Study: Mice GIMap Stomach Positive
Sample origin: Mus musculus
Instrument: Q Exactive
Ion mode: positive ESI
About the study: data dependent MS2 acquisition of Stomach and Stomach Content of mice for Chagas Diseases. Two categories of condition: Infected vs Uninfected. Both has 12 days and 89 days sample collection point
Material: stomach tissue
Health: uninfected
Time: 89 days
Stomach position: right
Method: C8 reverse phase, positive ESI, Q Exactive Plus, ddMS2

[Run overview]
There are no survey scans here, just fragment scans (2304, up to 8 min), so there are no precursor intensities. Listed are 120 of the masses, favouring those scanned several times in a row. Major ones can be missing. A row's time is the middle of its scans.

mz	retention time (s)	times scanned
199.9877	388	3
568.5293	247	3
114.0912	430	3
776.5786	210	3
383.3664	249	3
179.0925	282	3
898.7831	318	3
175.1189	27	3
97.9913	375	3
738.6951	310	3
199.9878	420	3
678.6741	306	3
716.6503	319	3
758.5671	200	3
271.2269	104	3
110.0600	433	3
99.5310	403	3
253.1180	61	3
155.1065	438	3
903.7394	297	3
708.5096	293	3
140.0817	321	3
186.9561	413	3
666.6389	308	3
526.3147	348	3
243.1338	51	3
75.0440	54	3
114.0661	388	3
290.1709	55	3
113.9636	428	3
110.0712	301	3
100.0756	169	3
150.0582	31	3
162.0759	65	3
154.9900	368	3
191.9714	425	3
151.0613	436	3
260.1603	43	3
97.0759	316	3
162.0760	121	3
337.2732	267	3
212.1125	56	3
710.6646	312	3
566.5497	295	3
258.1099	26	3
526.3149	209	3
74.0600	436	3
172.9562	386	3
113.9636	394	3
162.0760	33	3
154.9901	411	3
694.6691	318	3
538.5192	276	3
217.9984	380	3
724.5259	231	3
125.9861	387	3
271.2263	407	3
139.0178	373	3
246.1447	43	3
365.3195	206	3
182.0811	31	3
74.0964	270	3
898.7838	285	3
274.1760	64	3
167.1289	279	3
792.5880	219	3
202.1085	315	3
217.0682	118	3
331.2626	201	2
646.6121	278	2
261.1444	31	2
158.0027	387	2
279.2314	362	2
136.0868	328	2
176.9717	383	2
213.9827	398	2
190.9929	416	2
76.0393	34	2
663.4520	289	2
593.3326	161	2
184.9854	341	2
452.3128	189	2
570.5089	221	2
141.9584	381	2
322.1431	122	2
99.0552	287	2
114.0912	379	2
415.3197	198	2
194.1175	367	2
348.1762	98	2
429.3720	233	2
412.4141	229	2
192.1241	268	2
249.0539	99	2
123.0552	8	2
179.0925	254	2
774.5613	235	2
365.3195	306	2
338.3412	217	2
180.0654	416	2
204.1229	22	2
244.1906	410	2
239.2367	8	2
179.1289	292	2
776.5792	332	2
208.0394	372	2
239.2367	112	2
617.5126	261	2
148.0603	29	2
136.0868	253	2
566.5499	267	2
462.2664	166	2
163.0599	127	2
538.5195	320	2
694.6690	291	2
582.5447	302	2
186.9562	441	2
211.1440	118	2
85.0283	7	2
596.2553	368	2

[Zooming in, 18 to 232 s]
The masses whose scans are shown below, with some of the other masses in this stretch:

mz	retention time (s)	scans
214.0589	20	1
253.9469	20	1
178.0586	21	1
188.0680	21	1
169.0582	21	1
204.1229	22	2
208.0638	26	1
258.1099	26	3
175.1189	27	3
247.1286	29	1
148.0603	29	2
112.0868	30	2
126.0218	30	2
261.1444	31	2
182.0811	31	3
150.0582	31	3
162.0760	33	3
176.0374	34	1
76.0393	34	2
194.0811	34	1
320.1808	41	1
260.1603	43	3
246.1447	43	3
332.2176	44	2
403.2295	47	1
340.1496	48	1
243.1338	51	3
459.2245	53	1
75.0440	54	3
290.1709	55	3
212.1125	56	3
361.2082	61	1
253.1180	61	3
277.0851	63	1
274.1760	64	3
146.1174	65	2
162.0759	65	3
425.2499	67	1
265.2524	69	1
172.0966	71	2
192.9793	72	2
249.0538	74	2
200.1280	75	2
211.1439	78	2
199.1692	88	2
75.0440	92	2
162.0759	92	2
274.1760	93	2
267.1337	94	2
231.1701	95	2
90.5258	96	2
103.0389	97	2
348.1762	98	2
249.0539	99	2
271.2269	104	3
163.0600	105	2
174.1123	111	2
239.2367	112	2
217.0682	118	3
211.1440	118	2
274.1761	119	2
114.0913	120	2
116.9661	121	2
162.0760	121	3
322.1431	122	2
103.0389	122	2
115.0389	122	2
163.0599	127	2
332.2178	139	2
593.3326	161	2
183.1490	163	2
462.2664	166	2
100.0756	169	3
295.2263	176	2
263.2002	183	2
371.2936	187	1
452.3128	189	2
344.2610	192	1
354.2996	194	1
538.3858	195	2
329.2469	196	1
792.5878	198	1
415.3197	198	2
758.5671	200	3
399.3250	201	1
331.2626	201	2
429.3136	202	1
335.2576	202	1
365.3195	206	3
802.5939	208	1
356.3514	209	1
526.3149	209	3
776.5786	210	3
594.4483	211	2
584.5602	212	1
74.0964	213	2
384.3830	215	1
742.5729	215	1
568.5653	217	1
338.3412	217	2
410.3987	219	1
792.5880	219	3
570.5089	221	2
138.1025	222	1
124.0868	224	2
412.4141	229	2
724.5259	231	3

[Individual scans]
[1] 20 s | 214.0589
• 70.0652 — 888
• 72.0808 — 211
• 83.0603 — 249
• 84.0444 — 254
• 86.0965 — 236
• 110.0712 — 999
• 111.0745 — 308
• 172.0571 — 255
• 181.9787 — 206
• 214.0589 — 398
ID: Best ion formula, uncertain: C6H13KN3O3+. The call may need more than this one scan. Confidence 0.54.
Peak formulas, by exact mass: m/z 70.0652 C4H8N+; m/z 72.0808 C4H10N+; m/z 83.0603 C4H7N2+; m/z 84.0444 C4H6NO+; m/z 86.0965 C5H12N+; m/z 110.0712 C5H8N3+; m/z 214.0589 C6H13KN3O3+ precursor
Structure candidates for C6H13N3O3 [M+K]+, most likely first: Citrulline, NC(=O)NCCCC(N)C(=O)O, p=0.38; none of these, p=0.62

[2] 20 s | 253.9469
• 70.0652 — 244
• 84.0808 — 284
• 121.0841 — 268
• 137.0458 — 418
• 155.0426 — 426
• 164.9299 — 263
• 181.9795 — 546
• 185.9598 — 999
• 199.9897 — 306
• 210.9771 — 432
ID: No confident formula. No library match.

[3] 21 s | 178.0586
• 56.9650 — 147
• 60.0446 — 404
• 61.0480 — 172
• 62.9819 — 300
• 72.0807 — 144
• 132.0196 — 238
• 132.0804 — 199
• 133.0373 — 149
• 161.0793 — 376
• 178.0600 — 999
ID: Ion formula C6H9N3NaO2+; adduct and structure open. A better scan would help confirm this.

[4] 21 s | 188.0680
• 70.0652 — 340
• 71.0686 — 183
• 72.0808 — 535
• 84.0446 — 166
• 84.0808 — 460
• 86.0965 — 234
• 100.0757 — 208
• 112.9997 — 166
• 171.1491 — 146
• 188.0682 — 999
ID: Ion formula C9H11NNaO2+; adduct and structure open. This ion alone may not settle the call. Confidence 0.98.
Peak formulas, by exact mass: m/z 70.0652 C4H8N+; m/z 84.0446 C4H6NO+; m/z 84.0808 C5H10N+; m/z 100.0757 C5H10NO+; m/z 188.0682 C9H11NNaO2+ precursor

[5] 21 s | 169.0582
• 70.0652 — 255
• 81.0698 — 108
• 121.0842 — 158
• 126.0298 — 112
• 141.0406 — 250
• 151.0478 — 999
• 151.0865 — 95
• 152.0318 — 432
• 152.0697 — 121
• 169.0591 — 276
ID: [M+Na]+ of C5H10N2O3; best candidate, uncertain: Glutamine, NC(=O)CCC(N)C(=O)O. Confidence 0.51.
Peak formulas, by exact mass: m/z 70.0652 C4H8N+; m/z 151.0478 C5H8N2NaO2+; m/z 152.0318 C5H7NNaO3+; m/z 169.0591 C5H10N2NaO3+ precursor
Structure candidates for C5H10N2O3 [M+Na]+, most likely first: Glutamine, NC(=O)CCC(N)C(=O)O, p=0.51; Isoglutamine, NC(=O)C(N)CCC(=O)O, p=0.05; none of these, p=0.44

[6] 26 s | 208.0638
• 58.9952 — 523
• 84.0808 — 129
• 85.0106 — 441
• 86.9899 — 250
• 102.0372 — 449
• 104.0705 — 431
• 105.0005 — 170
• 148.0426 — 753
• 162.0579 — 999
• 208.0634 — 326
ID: Ion C7H14NO4S+, likely [M+H]+ of C7H13NO4S; structure open. Confidence 0.99.
Peak formulas, by exact mass: m/z 58.9952 C2H3S+; m/z 84.0808 C5H10N+; m/z 85.0106 C4H5S+; m/z 86.9899 C3H3OS+; m/z 102.0372 C4H8NS+; m/z 104.0705 C4H10NO2+; m/z 105.0005 C3H5O2S+; m/z 148.0426 C5H10NO2S+; m/z 162.0579 C6H12NO2S+; m/z 208.0634 C7H14NO4S+ precursor
Structure candidates for C7H13NO4S [M+H]+, most likely first: CC(CC(=O)O)NC(CS)C(=O)O (in silico), p=0.21; COC(=O)C(C)NC(CS)C(=O)O (in silico), p=0.03; none of these, p=0.76

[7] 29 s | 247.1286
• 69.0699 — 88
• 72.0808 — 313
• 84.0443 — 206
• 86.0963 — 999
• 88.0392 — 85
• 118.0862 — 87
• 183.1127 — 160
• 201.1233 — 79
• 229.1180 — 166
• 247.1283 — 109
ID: Ion C10H19N2O5+, likely [M+H]+ of C10H18N2O5; structure open. Confidence 0.97.
Peak formulas, by exact mass: m/z 69.0699 C5H9+; m/z 72.0808 C4H10N+; m/z 84.0443 C4H6NO+; m/z 86.0963 C5H12N+; m/z 88.0392 C3H6NO2+; m/z 118.0862 C5H12NO2+; m/z 183.1127 C9H15N2O2+; m/z 201.1233 C9H17N2O3+; m/z 229.1180 C10H17N2O4+; m/z 247.1283 C10H19N2O5+ precursor
Structure candidates for C10H18N2O5 [M+H]+, most likely first: Ile-Asp, CCC(C)C(N)C(=O)NC(CC(=O)O)C(=O)O, p=0.14; Leu-Asp, CC(C)CC(N)C(=O)NC(CC(=O)O)C(=O)O, p=0.12; Asp-Ile, CCC(C)C(NC(=O)C(N)CC(=O)O)C(=O)O, p=0.03; none of these, p=0.71

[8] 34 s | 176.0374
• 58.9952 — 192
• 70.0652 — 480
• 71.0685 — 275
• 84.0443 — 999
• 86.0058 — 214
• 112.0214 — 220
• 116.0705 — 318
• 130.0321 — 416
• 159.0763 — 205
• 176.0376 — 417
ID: Ion formula C6H10NO3S+; adduct and structure open. Confidence 0.99.
Peak formulas, by exact mass: m/z 58.9952 C2H3S+; m/z 70.0652 C4H8N+; m/z 84.0443 C4H6NO+; m/z 86.0058 C3H4NS+; m/z 112.0214 C5H6NS+; m/z 116.0705 C5H10NO2+; m/z 130.0321 C5H8NOS+; m/z 176.0376 C6H10NO3S+ precursor
Structure candidates, most likely first: 2-acetyl-1,3-thiazolidine-4-carboxylic acid, CC(=O)C1NC(C(=O)O)CS1 as [M+H]+, p=0.13; Lactoylcysteine, CC(O)C(=O)NC(CS)C(=O)O as [M+H-H2O]+, p=0.03; none of these, p=0.84

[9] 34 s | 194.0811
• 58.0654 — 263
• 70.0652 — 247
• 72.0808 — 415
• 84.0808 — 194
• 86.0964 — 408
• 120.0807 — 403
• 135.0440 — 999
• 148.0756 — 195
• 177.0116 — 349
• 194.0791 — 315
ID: Ion C10H12NO3+, likely [M+H]+ of C10H11NO3; structure open. Confidence 0.82.
Peak formulas, by exact mass: m/z 58.0654 C3H8N+; m/z 70.0652 C4H8N+; m/z 120.0807 C8H10N+; m/z 135.0440 C8H7O2+; m/z 148.0756 C9H10NO+; m/z 194.0791 C10H12NO3+ precursor
Structure candidates for C10H11NO3 [M+H]+, most likely first: N-acetyl-alpha-phenylglycine, CC(=O)NC(C(=O)O)c1ccccc1, p=0.36; N-[(E)-2-(2,5-dihydroxyphenyl)ethenyl]-N-methylformamide, CN(C=O)C=Cc1cc(O)ccc1O, p=0.05; none of these, p=0.59

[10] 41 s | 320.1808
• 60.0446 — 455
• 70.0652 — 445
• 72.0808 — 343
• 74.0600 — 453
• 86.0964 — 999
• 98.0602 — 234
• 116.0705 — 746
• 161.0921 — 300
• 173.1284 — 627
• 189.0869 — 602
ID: Ion C13H26N3O6+, likely [M+H]+ of C13H25N3O6; structure open. Confidence 0.95. Likely class: Carboxylic acids and derivatives.
Peak formulas, by exact mass: m/z 60.0446 C2H6NO+; m/z 70.0652 C4H8N+; m/z 72.0808 C4H10N+; m/z 74.0600 C3H8NO+; m/z 86.0964 C5H12N+; m/z 98.0602 C5H8NO+; m/z 116.0705 C5H10NO2+; m/z 161.0921 C6H13N2O3+; m/z 173.1284 C8H17N2O2+; m/z 189.0869 C7H13N2O4+
Structure candidates for C13H25N3O6 [M+H]+, most likely first: Ser-Thr-Ile, CCC(C)C(NC(=O)C(NC(=O)C(N)CO)C(C)O)C(=O)O, p=0.11; Ser-Thr-Leu, CC(C)CC(NC(=O)C(NC(=O)C(N)CO)C(C)O)C(=O)O, p=0.09; none of these, p=0.80

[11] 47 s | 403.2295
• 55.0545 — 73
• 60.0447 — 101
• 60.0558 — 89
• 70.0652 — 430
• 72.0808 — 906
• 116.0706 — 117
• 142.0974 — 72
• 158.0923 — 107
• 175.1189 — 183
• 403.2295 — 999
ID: Ion C16H31N6O6+, likely [M+H]+ of C16H30N6O6; structure open. Confidence 0.99.
Peak formulas, by exact mass: m/z 55.0545 C4H7+; m/z 60.0447 C2H6NO+; m/z 70.0652 C4H8N+; m/z 72.0808 C4H10N+; m/z 116.0706 C5H10NO2+; m/z 142.0974 C6H12N3O+; m/z 158.0923 C6H12N3O2+; m/z 175.1189 C6H15N4O2+; m/z 403.2295 C16H31N6O6+ precursor

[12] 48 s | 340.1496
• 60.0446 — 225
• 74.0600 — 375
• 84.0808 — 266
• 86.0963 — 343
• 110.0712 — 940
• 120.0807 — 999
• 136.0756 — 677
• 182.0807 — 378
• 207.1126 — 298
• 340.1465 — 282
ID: Ion C15H22N3O6+, likely [M+H]+ of C15H21N3O6; structure open. Confidence 0.98.
Peak formulas, by exact mass: m/z 60.0446 C2H6NO+; m/z 74.0600 C3H8NO+; m/z 84.0808 C5H10N+; m/z 86.0963 C5H12N+; m/z 110.0712 C5H8N3+; m/z 120.0807 C8H10N+; m/z 136.0756 C8H10NO+; m/z 182.0807 C9H12NO3+; m/z 207.1126 C11H15N2O2+; m/z 340.1465 C15H22N3O6+ precursor
Structure candidates for C15H21N3O6 [M+H]+, most likely first: Ser-Ala-Tyr, CC(NC(=O)C(N)CO)C(=O)NC(Cc1ccc(O)cc1)C(=O)O, p=0.15; none of these, p=0.85

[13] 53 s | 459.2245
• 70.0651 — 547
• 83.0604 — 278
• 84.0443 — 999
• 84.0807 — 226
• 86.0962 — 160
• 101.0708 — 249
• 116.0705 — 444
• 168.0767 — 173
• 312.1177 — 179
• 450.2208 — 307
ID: Low-mass fragments fit 168.0767 C7H10N3O2+, 116.0705 C5H10NO2+, 101.0708 C4H9N2O+, 86.0962 C5H12N+, 84.0807 C5H10N+, 84.0443 C4H6NO+, 83.0604 C4H7N2+, 70.0651 C4H8N+. No confident formula. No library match.

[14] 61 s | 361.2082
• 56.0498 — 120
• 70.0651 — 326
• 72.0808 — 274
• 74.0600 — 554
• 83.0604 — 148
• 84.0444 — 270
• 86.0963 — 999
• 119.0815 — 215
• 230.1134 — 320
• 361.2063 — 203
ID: Ion C15H29N4O6+, likely [M+H]+ of C15H28N4O6; structure open. Confidence 0.97.
Peak formulas, by exact mass: m/z 56.0498 C3H6N+; m/z 70.0651 C4H8N+; m/z 72.0808 C4H10N+; m/z 74.0600 C3H8NO+; m/z 83.0604 C4H7N2+; m/z 84.0444 C4H6NO+; m/z 86.0963 C5H12N+; m/z 119.0815 C4H11N2O2+; m/z 230.1134 C9H16N3O4+; m/z 361.2063 C15H29N4O6+ precursor

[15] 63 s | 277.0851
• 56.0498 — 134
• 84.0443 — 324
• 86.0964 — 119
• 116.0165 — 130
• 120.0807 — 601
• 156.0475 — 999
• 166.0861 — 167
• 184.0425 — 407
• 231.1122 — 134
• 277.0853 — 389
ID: Formula only (level 4): C10H16N2O5S, [M+H]+.
Peak formulas, by exact mass: m/z 56.0498 C3H6N+; m/z 84.0443 C4H6NO+; m/z 86.0964 C5H12N+; m/z 116.0165 C4H6NOS+; m/z 120.0807 C8H10N+; m/z 156.0475 C7H10NOS+; m/z 166.0861 C9H12NO2+; m/z 184.0425 C8H10NO2S+; m/z 277.0853 C10H17N2O5S+ precursor

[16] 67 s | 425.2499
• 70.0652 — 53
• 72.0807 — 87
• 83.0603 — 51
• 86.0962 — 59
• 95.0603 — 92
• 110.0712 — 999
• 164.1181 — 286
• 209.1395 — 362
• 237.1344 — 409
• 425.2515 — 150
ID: Ion C19H33N6O5+, likely [M+H]+ of C19H32N6O5; structure open. Confidence 1.00. Likely class: Polypeptides.
Peak formulas, by exact mass: m/z 70.0652 C4H8N+; m/z 72.0807 C4H10N+; m/z 83.0603 C4H7N2+; m/z 86.0962 C5H12N+; m/z 95.0603 C5H7N2+; m/z 110.0712 C5H8N3+; m/z 164.1181 C9H14N3+; m/z 209.1395 C10H17N4O+; m/z 237.1344 C11H17N4O2+; m/z 425.2515 C19H33N6O5+ precursor
Structure candidates for C19H32N6O5 [M+H]+, most likely first: CC(C)CC(NC(=O)C(NC(=O)C(N)Cc1cnc[nH]1)C(C)C)C(=O)NCC(=O)O (in silico), p=0.14; CCC(C)C(NC(=O)C(NC(=O)C(N)Cc1cnc[nH]1)C(C)C)C(=O)NCC(=O)O (in silico), p=0.05; none of these, p=0.81

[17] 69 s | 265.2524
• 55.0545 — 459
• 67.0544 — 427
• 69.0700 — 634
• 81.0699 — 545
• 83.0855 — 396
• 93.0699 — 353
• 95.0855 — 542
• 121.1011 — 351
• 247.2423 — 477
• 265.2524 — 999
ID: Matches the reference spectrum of FA 18:1: C18H34O2, ion [M+H-H2O]+.
Peak formulas, by exact mass: m/z 55.0545 C4H7+; m/z 67.0544 C5H7+; m/z 69.0700 C5H9+; m/z 81.0699 C6H9+; m/z 83.0855 C6H11+; m/z 93.0699 C7H9+; m/z 95.0855 C7H11+; m/z 121.1011 C9H13+; m/z 247.2423 C18H31+; m/z 265.2524 C18H33O+ precursor

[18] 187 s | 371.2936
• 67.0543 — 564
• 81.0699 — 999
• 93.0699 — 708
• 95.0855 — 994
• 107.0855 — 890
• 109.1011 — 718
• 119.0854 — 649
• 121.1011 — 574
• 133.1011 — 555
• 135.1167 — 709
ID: Ion formula C25H39O2+; adduct and structure open. Confidence 1.00.
Peak formulas, by exact mass: m/z 67.0543 C5H7+; m/z 81.0699 C6H9+; m/z 93.0699 C7H9+; m/z 95.0855 C7H11+; m/z 107.0855 C8H11+; m/z 109.1011 C8H13+; m/z 119.0854 C9H11+; m/z 121.1011 C9H13+; m/z 133.1011 C10H13+; m/z 135.1167 C10H15+

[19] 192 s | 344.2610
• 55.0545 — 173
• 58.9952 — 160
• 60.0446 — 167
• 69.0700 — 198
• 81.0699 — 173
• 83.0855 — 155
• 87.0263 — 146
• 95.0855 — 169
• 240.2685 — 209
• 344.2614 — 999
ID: C19H38NO2S+ fits the precursor's mass; [M+H]+ of C19H37NO2S. Structure not assigned.
Peak formulas, by exact mass: m/z 55.0545 C4H7+; m/z 58.9952 C2H3S+; m/z 60.0446 C2H6NO+; m/z 69.0700 C5H9+; m/z 81.0699 C6H9+; m/z 83.0855 C6H11+; m/z 87.0263 C4H7S+; m/z 95.0855 C7H11+; m/z 240.2685 C16H34N+; m/z 344.2614 C19H38NO2S+ precursor

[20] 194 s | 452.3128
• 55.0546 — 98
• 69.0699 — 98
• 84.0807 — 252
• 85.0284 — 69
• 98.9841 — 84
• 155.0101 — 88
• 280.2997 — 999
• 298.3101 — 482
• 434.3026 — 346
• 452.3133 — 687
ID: Lipid LPE O-17:1 (C22H46NO6P, [M+H]+); chains and positions are not fixed. Confidence 0.97.
Peak formulas, by exact mass: m/z 55.0546 C4H7+; m/z 69.0699 C5H9+; m/z 84.0807 C5H10N+; m/z 85.0284 C4H5O2+; m/z 98.9841 H4O4P+; m/z 155.0101 C3H8O5P+; m/z 280.2997 C19H38N+; m/z 298.3101 C19H40NO+; m/z 434.3026 C22H45NO5P+; m/z 452.3133 C22H47NO6P+ precursor

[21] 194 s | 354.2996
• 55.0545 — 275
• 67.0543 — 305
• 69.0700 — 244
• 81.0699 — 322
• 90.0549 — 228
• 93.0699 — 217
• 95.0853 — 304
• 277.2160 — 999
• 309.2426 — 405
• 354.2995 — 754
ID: Ion formula C21H40NO3+; adduct and structure open. Confidence 0.96.
Peak formulas, by exact mass: m/z 55.0545 C4H7+; m/z 67.0543 C5H7+; m/z 69.0700 C5H9+; m/z 81.0699 C6H9+; m/z 93.0699 C7H9+; m/z 95.0853 C7H11+; m/z 277.2160 C18H29O2+; m/z 309.2426 C19H33O3+; m/z 354.2995 C21H40NO3+ precursor

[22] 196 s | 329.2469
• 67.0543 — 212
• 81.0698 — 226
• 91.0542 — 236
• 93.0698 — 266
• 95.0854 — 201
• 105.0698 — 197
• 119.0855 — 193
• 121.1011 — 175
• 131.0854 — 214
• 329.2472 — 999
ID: Ion formula C22H33O2+; adduct and structure open. Confidence 1.00.
Peak formulas, by exact mass: m/z 67.0543 C5H7+; m/z 81.0698 C6H9+; m/z 91.0542 C7H7+; m/z 93.0698 C7H9+; m/z 95.0854 C7H11+; m/z 105.0698 C8H9+; m/z 119.0855 C9H11+; m/z 121.1011 C9H13+; m/z 131.0854 C10H11+; m/z 329.2472 C22H33O2+ precursor

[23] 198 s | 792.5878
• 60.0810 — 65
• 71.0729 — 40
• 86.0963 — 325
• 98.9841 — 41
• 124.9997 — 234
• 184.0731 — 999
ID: Level 3: PC O-38:6 | C46H82NO7P | [M+H]+.
Peak formulas, by exact mass: m/z 60.0810 C3H10N+; m/z 86.0963 C5H12N+; m/z 98.9841 H4O4P+; m/z 124.9997 C2H6O4P+; m/z 184.0731 C5H15NO4P+

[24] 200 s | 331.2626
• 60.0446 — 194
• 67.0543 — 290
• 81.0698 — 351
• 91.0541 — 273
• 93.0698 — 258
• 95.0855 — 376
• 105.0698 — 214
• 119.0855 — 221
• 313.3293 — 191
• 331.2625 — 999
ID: A weak lead: FA 22:4;O, C22H36O3, [M+H-H2O]+. Confidence 0.79.
Peak formulas, by exact mass: m/z 67.0543 C5H7+; m/z 81.0698 C6H9+; m/z 91.0541 C7H7+; m/z 93.0698 C7H9+; m/z 95.0855 C7H11+; m/z 105.0698 C8H9+; m/z 119.0855 C9H11+; m/z 331.2625 C22H35O2+ precursor

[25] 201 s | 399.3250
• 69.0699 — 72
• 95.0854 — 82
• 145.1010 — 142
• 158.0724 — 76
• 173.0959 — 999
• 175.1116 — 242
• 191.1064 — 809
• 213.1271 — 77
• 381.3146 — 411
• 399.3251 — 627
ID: Ion C27H43O2+, likely [M+H]+ of C27H42O2; structure open. Confidence 0.84.
Peak formulas, by exact mass: m/z 69.0699 C5H9+; m/z 95.0854 C7H11+; m/z 145.1010 C11H13+; m/z 173.0959 C12H13O+; m/z 175.1116 C12H15O+; m/z 191.1064 C12H15O2+; m/z 213.1271 C15H17O+; m/z 381.3146 C27H41O+; m/z 399.3251 C27H43O2+ precursor
Structure candidates for C27H42O2 [M+H]+, most likely first: CC(C)CCCC(C)C1CCC2C3=C(CCC21C)C1(C)CCC(O)CC1=CC3=O, p=0.44; CC1=C(C=CC2=CCCC3(C)C2CCC3C(C)CCCC(C)C)CC(O)CC1=O, p=0.07; none of these, p=0.49

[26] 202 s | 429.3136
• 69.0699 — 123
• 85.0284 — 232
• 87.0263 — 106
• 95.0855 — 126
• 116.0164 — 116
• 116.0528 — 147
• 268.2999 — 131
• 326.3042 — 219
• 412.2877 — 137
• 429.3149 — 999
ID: Ion C23H45N2O3S+, likely [M+H]+ of C23H44N2O3S; structure open. Confidence 0.74.
Peak formulas, by exact mass: m/z 69.0699 C5H9+; m/z 85.0284 C4H5O2+; m/z 87.0263 C4H7S+; m/z 95.0855 C7H11+; m/z 116.0164 C4H6NOS+; m/z 116.0528 C5H10NS+; m/z 268.2999 C18H38N+; m/z 326.3042 C20H40NO2+; m/z 412.2877 C23H42NO3S+; m/z 429.3149 C23H45N2O3S+ precursor
Structure candidates for C23H44N2O3S [M+H]+, most likely first: CCCCCCCCCCCCCCCCCC1NC(C(=O)NCC(=O)O)CS1 (in silico), p=0.17; none of these, p=0.83

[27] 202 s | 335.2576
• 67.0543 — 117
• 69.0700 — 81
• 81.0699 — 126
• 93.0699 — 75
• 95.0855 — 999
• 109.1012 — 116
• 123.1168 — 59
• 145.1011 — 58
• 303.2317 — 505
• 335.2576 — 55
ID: Ion C21H35O3+, likely [M+H]+ of C21H34O3; structure open. Confidence 0.73.
Peak formulas, by exact mass: m/z 67.0543 C5H7+; m/z 69.0700 C5H9+; m/z 81.0699 C6H9+; m/z 93.0699 C7H9+; m/z 95.0855 C7H11+; m/z 109.1012 C8H13+; m/z 123.1168 C9H15+; m/z 145.1011 C11H13+; m/z 303.2317 C20H31O2+; m/z 335.2576 C21H35O3+ precursor
Structure candidates for C21H34O3 [M+H]+, most likely first: COC12CCC3(C)C(CCC3C(C)CCCC(C)C)C1=CC(=O)O2 (in silico), p=0.12; none of these, p=0.88

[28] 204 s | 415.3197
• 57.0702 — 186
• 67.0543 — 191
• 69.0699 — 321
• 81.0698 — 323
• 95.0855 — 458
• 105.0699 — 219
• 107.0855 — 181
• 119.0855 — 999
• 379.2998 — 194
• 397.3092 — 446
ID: Ion formula C27H43O3+; adduct and structure open. Confidence 0.98.
Peak formulas, by exact mass: m/z 57.0702 C4H9+; m/z 67.0543 C5H7+; m/z 69.0699 C5H9+; m/z 81.0698 C6H9+; m/z 95.0855 C7H11+; m/z 105.0699 C8H9+; m/z 107.0855 C8H11+; m/z 119.0855 C9H11+; m/z 379.2998 C27H39O+; m/z 397.3092 C27H41O2+
Structure candidates, most likely first: 5alpha,9alpha-epidioxy-cholesta-6,8(14)-dien-3beta-ol, CC(C)CCCC(C)C1CCC2=C3C=CC45CC(O)CCC4(C)C3(CCC21C)OO5 as [M+H]+, p=0.07; CCCCCCCCCCCCC1CCCC2(C=C(CO)C3CC(=O)C(C)=CC3O2)O1 as [M+H-H2O]+, p=0.05; none of these, p=0.88

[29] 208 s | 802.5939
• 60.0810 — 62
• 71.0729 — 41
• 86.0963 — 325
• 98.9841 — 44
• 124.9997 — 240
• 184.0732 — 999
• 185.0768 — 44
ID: Lipid PC 36:2;O (C44H84NO9P, [M+H]+); chains and positions are not fixed. Confidence 0.93.
Peak formulas, by exact mass: m/z 60.0810 C3H10N+; m/z 86.0963 C5H12N+; m/z 98.9841 H4O4P+; m/z 124.9997 C2H6O4P+; m/z 184.0732 C5H15NO4P+

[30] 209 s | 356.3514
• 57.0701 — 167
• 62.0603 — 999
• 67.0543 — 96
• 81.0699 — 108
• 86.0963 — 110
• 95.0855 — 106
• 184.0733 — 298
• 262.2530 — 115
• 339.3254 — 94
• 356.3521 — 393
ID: NAE 20:0, C22H45NO2, [M+H]+; N-acylethanolamine by its class-specific fragments.
Peak formulas, by exact mass: m/z 57.0701 C4H9+; m/z 62.0603 C2H8NO+; m/z 67.0543 C5H7+; m/z 81.0699 C6H9+; m/z 95.0855 C7H11+; m/z 339.3254 C22H43O2+; m/z 356.3521 C22H46NO2+ precursor

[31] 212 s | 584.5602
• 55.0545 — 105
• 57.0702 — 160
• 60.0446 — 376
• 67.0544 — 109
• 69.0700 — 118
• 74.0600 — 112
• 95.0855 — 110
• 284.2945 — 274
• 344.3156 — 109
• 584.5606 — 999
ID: Best ion formula, uncertain: C36H74NO4+. Confidence 0.89.
Peak formulas, by exact mass: m/z 55.0545 C4H7+; m/z 57.0702 C4H9+; m/z 60.0446 C2H6NO+; m/z 67.0544 C5H7+; m/z 69.0700 C5H9+; m/z 74.0600 C3H8NO+; m/z 95.0855 C7H11+; m/z 284.2945 C18H38NO+; m/z 344.3156 C20H42NO3+; m/z 584.5606 C36H74NO4+ precursor

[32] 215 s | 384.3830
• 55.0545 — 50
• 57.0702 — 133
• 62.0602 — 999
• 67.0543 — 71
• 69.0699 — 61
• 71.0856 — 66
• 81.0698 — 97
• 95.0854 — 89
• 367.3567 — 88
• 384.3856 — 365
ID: Lipid: NAE 22:0 (C24H49NO2, [M+H]+).
Peak formulas, by exact mass: m/z 55.0545 C4H7+; m/z 57.0702 C4H9+; m/z 62.0602 C2H8NO+; m/z 67.0543 C5H7+; m/z 69.0699 C5H9+; m/z 71.0856 C5H11+; m/z 81.0698 C6H9+; m/z 95.0854 C7H11+; m/z 367.3567 C24H47O2+; m/z 384.3856 C24H50NO2+ precursor

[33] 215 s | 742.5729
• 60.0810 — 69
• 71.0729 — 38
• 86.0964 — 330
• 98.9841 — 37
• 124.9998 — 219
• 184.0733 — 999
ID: ether phosphatidylcholine; PC O-34:3; C42H80NO7P; [M+H]+.
Peak formulas, by exact mass: m/z 60.0810 C3H10N+; m/z 86.0964 C5H12N+; m/z 124.9998 C2H6O4P+; m/z 184.0733 C5H15NO4P+

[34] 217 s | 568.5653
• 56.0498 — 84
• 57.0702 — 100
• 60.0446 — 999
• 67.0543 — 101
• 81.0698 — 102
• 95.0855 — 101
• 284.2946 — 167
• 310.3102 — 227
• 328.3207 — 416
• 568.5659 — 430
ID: Best ion formula, uncertain: C36H74NO3+. Confidence 0.89.
Peak formulas, by exact mass: m/z 56.0498 C3H6N+; m/z 57.0702 C4H9+; m/z 60.0446 C2H6NO+; m/z 67.0543 C5H7+; m/z 81.0698 C6H9+; m/z 95.0855 C7H11+; m/z 284.2946 C18H38NO+; m/z 310.3102 C20H40NO+; m/z 328.3207 C20H42NO2+; m/z 568.5659 C36H74NO3+ precursor

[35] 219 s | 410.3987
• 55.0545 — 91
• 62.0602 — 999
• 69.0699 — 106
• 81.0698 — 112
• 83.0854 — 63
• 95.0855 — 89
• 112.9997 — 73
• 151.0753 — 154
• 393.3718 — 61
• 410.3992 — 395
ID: N-acylethanolamine; NAE 24:1; C26H51NO2; [M+H]+.
Peak formulas, by exact mass: m/z 55.0545 C4H7+; m/z 62.0602 C2H8NO+; m/z 69.0699 C5H9+; m/z 81.0698 C6H9+; m/z 83.0854 C6H11+; m/z 95.0855 C7H11+; m/z 393.3718 C26H49O2+; m/z 410.3992 C26H52NO2+ precursor

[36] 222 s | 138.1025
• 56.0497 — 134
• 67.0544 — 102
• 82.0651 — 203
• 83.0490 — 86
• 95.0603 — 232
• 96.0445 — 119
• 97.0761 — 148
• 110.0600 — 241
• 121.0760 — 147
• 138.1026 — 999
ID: Ion formula C7H12N3+; adduct and structure open. Confidence 0.98.
Peak formulas, by exact mass: m/z 56.0497 C3H6N+; m/z 67.0544 C5H7+; m/z 82.0651 C5H8N+; m/z 95.0603 C5H7N2+; m/z 97.0761 C5H9N2+; m/z 121.0760 C7H9N2+; m/z 138.1026 C7H12N3+ precursor

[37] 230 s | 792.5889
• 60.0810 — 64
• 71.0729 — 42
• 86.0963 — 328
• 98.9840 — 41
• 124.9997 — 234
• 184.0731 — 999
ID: [M+H]+ of PC O-38:6, C46H82NO7P (rule-based lipid annotation).
Peak formulas, by exact mass: m/z 60.0810 C3H10N+; m/z 86.0963 C5H12N+; m/z 98.9840 H4O4P+; m/z 124.9997 C2H6O4P+; m/z 184.0731 C5H15NO4P+

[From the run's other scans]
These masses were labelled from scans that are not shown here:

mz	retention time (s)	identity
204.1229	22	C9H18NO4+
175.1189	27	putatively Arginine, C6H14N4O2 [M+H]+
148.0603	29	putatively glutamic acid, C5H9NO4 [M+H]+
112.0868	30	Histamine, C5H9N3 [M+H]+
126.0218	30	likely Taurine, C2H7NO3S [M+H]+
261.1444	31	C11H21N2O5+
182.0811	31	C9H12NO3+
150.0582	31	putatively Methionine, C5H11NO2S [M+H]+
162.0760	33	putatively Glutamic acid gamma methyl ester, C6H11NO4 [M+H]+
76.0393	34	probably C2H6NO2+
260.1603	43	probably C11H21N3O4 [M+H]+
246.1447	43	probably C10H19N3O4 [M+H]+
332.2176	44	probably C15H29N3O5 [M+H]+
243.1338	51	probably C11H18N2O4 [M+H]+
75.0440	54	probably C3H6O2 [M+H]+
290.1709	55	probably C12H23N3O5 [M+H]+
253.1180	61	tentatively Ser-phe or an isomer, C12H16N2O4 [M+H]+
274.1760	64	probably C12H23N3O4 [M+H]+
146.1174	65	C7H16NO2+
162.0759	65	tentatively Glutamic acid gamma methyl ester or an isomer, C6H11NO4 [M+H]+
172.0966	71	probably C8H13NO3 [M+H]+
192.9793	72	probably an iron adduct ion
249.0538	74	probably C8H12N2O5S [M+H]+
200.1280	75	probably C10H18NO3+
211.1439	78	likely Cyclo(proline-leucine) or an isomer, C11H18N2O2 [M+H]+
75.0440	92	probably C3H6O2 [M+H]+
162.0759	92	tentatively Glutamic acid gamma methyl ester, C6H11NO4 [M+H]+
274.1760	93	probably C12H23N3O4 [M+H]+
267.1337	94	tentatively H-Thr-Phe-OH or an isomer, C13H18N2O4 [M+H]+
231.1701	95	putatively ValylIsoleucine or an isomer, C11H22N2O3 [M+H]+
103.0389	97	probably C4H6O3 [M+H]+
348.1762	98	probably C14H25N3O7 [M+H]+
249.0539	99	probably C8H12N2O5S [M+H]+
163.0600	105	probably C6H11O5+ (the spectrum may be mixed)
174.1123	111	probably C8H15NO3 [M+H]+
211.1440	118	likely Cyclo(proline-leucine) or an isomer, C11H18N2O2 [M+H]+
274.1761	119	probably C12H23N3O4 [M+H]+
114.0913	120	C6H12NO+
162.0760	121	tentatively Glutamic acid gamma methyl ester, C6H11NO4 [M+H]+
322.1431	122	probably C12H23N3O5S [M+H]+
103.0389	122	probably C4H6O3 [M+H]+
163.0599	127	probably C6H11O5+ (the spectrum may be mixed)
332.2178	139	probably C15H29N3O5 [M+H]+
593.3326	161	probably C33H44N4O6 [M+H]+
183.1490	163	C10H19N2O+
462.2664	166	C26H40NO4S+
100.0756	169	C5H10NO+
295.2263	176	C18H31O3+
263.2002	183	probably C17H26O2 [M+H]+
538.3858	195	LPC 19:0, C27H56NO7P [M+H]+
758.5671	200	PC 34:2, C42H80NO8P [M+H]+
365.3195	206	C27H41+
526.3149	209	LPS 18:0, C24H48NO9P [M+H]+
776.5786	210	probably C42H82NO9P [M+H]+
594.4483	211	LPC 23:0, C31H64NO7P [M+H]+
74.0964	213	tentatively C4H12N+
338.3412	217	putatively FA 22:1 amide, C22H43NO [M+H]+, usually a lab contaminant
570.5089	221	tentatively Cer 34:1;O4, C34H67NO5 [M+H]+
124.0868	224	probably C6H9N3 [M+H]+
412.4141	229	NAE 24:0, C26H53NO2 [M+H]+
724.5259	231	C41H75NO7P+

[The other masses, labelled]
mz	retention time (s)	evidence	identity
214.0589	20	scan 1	tentatively C6H13KN3O3+
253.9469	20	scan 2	no label
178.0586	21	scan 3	probably C6H9N3NaO2+
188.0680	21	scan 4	probably C9H11NNaO2+
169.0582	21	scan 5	tentatively Glutamine, C5H10N2O3 [M+Na]+
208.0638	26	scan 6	probably C7H13NO4S [M+H]+
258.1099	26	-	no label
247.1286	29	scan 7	probably C10H18N2O5 [M+H]+
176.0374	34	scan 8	C6H10NO3S+
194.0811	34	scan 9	probably C10H11NO3 [M+H]+
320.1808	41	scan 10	probably C13H25N3O6 [M+H]+
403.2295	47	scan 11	probably C16H30N6O6 [M+H]+
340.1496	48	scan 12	probably C15H21N3O6 [M+H]+
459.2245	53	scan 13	no label
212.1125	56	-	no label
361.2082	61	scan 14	probably C15H28N4O6 [M+H]+
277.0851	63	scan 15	probably C10H16N2O5S [M+H]+
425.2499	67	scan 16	probably C19H32N6O5 [M+H]+
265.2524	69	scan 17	putatively FA 18:1, C18H34O2 [M+H-H2O]+
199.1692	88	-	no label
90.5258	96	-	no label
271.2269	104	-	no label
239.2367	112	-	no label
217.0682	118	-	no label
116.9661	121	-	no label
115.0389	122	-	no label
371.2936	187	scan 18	C25H39O2+
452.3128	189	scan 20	LPE O-17:1, C22H46NO6P [M+H]+
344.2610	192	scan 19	probably C19H37NO2S [M+H]+
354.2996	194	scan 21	C21H40NO3+
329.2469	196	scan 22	C22H33O2+
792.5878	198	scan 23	PC O-38:6, C46H82NO7P [M+H]+
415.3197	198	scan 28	C27H43O3+
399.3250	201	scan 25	probably C27H42O2 [M+H]+
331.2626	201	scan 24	tentatively FA 22:4;O, C22H36O3 [M+H-H2O]+
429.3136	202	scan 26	probably C23H44N2O3S [M+H]+
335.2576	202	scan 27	probably C21H34O3 [M+H]+
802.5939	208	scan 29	PC 36:2;O, C44H84NO9P [M+H]+
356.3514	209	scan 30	NAE 20:0, C22H45NO2 [M+H]+
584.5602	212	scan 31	tentatively C36H74NO4+
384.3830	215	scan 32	NAE 22:0, C24H49NO2 [M+H]+
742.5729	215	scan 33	PC O-34:3, C42H80NO7P [M+H]+
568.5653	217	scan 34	tentatively C36H74NO3+
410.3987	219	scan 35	NAE 24:1, C26H51NO2 [M+H]+
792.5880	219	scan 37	PC O-38:6, C46H82NO7P [M+H]+
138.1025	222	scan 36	C7H12N3+